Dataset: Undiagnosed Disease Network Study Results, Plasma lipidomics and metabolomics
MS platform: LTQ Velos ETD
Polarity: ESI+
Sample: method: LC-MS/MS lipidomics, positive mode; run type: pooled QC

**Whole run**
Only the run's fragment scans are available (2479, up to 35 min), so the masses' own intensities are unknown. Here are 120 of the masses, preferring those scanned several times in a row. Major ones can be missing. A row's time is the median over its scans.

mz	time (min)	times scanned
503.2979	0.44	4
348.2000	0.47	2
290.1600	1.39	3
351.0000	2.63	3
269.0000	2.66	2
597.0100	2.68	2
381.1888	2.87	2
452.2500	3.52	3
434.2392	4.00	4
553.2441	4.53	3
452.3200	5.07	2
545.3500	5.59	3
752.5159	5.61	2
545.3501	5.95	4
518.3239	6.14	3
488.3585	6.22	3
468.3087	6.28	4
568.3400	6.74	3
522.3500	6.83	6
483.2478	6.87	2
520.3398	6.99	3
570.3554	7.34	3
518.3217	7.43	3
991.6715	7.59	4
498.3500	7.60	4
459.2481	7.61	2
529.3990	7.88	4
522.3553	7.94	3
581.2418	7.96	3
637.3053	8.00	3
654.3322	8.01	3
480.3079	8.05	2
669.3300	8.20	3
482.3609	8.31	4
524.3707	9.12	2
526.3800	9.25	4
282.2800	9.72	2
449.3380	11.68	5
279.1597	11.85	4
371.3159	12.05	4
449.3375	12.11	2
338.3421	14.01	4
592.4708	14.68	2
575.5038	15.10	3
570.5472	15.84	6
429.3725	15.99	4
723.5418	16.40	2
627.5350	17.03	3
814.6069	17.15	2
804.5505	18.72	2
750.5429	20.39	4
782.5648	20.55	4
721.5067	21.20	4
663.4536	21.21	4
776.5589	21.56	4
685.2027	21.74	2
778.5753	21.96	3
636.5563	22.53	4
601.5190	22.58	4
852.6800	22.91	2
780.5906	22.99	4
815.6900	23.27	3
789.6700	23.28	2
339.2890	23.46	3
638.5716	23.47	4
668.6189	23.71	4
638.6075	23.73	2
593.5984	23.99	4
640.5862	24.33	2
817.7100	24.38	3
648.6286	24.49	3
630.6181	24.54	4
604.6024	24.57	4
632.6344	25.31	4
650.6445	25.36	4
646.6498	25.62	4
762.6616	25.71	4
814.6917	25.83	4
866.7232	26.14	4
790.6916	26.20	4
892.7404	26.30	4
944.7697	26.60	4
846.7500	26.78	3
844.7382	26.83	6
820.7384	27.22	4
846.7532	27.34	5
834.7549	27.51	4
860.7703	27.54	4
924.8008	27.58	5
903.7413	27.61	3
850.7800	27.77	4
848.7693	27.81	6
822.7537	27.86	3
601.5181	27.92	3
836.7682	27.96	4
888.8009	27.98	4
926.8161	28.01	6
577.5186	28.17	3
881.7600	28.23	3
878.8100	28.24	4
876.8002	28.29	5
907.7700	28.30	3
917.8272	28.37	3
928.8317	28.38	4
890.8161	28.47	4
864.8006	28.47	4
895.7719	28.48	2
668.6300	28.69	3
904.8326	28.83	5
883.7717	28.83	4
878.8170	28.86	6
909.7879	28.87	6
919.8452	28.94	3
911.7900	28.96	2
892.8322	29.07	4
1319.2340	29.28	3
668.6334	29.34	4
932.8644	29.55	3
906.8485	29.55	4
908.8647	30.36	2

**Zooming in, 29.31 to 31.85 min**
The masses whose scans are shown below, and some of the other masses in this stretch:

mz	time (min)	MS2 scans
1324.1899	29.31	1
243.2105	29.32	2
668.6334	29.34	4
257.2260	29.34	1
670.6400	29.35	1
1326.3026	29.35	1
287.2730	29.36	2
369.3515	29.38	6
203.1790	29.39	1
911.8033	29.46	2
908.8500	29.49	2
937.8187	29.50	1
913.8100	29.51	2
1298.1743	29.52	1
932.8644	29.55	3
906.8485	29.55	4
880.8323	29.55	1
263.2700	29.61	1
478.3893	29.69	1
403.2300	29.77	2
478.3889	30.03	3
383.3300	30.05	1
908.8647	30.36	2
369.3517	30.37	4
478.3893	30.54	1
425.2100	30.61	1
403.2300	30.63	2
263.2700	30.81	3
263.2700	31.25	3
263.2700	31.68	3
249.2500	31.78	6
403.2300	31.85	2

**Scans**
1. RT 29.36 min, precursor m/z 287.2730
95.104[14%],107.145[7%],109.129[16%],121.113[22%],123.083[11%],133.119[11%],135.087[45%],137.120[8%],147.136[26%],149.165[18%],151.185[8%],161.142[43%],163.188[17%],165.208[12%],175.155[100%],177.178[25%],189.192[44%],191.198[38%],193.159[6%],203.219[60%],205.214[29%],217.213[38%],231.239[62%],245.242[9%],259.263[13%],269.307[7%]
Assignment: Ion formula C21H35+; adduct and structure open. A better scan would help confirm this. Much of the strong signal is not assigned to this ion.

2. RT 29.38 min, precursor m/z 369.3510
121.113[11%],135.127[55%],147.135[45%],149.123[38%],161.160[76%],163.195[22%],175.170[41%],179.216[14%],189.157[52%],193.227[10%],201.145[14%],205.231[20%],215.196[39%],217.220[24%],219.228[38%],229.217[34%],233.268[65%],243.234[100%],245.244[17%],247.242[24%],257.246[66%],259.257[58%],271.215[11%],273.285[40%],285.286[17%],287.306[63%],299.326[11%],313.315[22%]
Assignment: Tentative composition C27H45+. A better scan would help confirm this. Much of the strong signal is not assigned to this ion.

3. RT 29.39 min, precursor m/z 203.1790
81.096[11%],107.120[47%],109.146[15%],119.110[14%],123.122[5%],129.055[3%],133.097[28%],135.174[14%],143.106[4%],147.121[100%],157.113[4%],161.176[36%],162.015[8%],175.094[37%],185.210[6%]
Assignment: No formula scored well. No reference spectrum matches.

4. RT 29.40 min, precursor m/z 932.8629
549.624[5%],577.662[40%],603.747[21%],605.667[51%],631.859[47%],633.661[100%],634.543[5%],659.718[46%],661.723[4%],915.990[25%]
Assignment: Tentative composition C59H114NO6+.

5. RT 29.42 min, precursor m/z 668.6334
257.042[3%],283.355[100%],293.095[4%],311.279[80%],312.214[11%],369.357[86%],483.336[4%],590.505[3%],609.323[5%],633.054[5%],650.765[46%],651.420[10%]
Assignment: Tentative composition C45H82NO2+.

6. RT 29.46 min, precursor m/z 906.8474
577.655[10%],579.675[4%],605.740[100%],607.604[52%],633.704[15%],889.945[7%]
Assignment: Ion formula C57H112NO6+; adduct and structure open. A better scan would help confirm this.

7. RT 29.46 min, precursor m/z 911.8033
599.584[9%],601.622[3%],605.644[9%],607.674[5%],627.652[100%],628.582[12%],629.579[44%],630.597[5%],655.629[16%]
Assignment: Ion formula C57H108NaO6+; adduct and structure open. A better scan would help confirm this.

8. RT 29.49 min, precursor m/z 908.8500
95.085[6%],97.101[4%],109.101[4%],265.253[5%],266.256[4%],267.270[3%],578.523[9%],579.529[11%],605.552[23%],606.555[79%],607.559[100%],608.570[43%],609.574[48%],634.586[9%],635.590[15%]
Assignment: Tentative composition C57H112NO6+. What was isolated is the M+2 isotope of that ion.

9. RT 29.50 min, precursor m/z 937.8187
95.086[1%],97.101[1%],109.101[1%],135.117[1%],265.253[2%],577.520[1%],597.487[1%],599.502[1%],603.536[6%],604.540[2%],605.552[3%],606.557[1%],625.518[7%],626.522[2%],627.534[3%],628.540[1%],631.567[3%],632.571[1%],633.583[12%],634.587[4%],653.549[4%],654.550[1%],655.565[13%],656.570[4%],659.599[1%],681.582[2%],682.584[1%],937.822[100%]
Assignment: Likely formula C59H110O6 ([M+Na]+, ion C59H110NaO6+).
Peaks:
- 95.086 C7H11+
- 97.101 C7H13+
- 109.101 C8H13+
- 135.117 C10H15+
- 265.253 C18H33O+
- 597.487 C37H66NaO4+
- 603.536 C39H71O4+
- 605.552 C39H73O4+
- 625.518 C39H70NaO4+
- 633.583 C41H77O4+
- 653.549 C41H74NaO4+
- 681.582 C43H78NaO4+
- 937.822 precursor

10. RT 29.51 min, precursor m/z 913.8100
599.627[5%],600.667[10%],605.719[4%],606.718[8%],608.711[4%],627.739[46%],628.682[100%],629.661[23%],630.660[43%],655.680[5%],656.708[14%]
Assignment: Tentative composition C57H108NaO6+. What was isolated is the M+2 isotope of that ion.

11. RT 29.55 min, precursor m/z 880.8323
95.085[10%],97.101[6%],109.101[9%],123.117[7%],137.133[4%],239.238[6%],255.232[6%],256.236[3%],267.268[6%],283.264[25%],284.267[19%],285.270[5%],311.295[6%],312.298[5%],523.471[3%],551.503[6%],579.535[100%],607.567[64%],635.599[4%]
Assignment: [M+NH4]+ of TG 52:0, C55H106O6 (rule-based lipid annotation). Sum composition; the individual chains are not resolved.
Peaks:
- 95.085 C7H11+
- 97.101 C7H13+
- 109.101 C8H13+
- 123.117 C9H15+
- 239.238 C16H31O+
- 255.232 C16H31O2+
- 267.268 C18H35O+
- 283.264 C18H35O2+
- 311.295 C20H39O2+
- 551.503 C35H67O4+
- 579.535 C37H71O4+
- 607.567 C39H75O4+

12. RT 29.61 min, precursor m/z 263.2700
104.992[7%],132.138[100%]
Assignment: Tentative composition C14H35N2O2+.
Peaks:
- 132.138 C7H18NO+ (C7H17NO lost)

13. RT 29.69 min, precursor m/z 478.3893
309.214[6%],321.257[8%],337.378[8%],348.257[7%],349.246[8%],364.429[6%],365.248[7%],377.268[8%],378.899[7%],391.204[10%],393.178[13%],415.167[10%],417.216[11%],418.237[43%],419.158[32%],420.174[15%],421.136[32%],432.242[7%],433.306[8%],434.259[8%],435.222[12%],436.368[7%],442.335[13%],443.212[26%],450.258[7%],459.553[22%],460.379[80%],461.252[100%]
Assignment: Tentative composition C29H52NO4+.

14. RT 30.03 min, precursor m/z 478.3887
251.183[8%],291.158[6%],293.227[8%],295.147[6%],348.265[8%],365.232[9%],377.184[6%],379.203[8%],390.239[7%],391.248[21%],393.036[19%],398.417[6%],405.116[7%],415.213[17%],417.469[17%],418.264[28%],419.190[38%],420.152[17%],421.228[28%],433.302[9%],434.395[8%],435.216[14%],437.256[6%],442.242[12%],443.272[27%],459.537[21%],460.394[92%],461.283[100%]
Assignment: Tentative composition C29H52NO4+. A better scan would help confirm this.

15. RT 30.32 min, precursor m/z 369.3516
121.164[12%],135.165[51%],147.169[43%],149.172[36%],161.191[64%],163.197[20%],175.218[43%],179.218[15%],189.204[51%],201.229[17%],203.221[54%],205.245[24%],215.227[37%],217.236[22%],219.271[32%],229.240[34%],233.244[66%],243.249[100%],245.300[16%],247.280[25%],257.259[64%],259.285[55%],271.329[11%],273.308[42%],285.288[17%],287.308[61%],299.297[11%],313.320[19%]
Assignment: Ion formula C27H45+; adduct and structure open. A better scan would help confirm this. Much of the strong signal is not assigned to this ion.

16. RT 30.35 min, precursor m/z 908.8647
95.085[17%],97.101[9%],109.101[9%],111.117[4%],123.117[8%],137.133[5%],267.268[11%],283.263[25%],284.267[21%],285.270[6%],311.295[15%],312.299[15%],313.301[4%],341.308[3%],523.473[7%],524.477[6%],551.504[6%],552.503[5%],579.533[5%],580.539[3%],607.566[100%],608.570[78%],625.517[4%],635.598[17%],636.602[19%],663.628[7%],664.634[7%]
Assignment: [M+NH4]+ of TG 54:0, C57H110O6 (rule-based lipid annotation). Only the total of carbons and double bonds is known.
Peaks:
- 95.085 C7H11+
- 97.101 C7H13+
- 109.101 C8H13+
- 111.117 C8H15+
- 123.117 C9H15+
- 137.133 C10H17+
- 267.268 C18H35O+
- 283.263 C18H35O2+
- 311.295 C20H39O2+
- 523.473 C33H63O4+
- 551.504 C35H67O4+
- 579.533 C37H71O4+
- 607.566 C39H75O4+
- 635.598 C41H79O4+
- 663.628 C43H83O4+

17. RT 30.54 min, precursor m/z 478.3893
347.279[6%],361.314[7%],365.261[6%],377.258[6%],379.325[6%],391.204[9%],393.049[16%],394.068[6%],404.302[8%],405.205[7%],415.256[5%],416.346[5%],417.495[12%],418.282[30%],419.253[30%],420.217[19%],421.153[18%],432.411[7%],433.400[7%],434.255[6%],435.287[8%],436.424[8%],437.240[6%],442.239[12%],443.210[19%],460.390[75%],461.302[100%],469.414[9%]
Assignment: Tentative composition C29H52NO4+. A better scan would help confirm this.

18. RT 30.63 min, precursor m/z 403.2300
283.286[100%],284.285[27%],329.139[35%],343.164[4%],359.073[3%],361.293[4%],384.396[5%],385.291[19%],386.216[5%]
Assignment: Tentative composition C20H35O8+. A better scan would help confirm this. Much of the strong signal is not assigned to this ion.

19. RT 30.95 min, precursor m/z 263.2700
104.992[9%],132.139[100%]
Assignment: Tentative composition C14H35N2O2+.
Peaks:
- 132.139 C7H18NO+ (C7H17NO lost)

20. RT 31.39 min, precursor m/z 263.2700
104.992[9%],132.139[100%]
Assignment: Tentative composition C14H35N2O2+.
Peaks:
- 132.139 C7H18NO+ (C7H17NO lost)

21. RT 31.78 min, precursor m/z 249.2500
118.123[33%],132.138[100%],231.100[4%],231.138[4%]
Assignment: No formula scored well. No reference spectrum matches.

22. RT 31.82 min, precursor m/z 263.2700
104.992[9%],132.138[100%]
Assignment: Tentative composition C14H35N2O2+.
Peaks:
- 132.138 C7H18NO+ (C7H17NO lost)

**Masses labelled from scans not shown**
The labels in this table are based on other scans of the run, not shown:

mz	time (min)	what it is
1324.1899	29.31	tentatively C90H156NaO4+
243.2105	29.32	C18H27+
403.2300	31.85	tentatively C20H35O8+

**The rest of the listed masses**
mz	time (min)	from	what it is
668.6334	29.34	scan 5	tentatively C45H82NO2+
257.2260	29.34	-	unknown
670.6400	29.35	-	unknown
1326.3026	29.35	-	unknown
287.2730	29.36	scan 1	probably C21H35+ (the spectrum may be mixed)
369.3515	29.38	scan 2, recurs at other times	tentatively C27H45+ (the spectrum may be mixed) (perhaps background, or a peak's tail)
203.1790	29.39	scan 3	unknown
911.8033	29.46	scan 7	probably C57H108NaO6+
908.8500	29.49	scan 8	perhaps an isotope peak of C57H112NO6+
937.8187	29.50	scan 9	probably C59H110O6 [M+Na]+
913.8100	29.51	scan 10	perhaps an isotope peak of C57H108NaO6+
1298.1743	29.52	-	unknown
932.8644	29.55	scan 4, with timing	probably [M+NH4]+ of the molecule that gives 937.8187 (C59H110O6)
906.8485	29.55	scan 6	probably C57H112NO6+
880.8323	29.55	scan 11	TG 52:0, C55H106O6 [M+NH4]+
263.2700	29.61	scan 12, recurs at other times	tentatively C14H35N2O2+ (perhaps background, or a peak's tail)
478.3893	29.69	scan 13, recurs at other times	tentatively C29H52NO4+ (perhaps background, or a peak's tail)
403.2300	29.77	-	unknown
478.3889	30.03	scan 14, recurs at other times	tentatively C29H52NO4+ (perhaps background, or a peak's tail)
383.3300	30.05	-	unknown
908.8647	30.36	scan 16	TG 54:0, C57H110O6 [M+NH4]+
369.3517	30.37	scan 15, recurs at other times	probably C27H45+ (the spectrum may be mixed) (perhaps background, or a peak's tail)
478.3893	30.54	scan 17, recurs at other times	tentatively C29H52NO4+ (perhaps background, or a peak's tail)
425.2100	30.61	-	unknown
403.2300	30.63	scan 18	tentatively C20H35O8+ (the spectrum may be mixed)
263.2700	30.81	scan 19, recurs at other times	tentatively C14H35N2O2+ (perhaps background, or a peak's tail)
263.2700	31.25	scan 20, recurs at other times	tentatively C14H35N2O2+ (perhaps background, or a peak's tail)
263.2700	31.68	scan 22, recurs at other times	tentatively C14H35N2O2+ (perhaps background, or a peak's tail)
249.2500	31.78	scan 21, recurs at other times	unknown (perhaps background, or a peak's tail)

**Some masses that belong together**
- At 29.50 min, 2 masses probably come from one molecule, C59H110O6: 937.8187 [M+Na]+ and 932.8644 [M+NH4]+.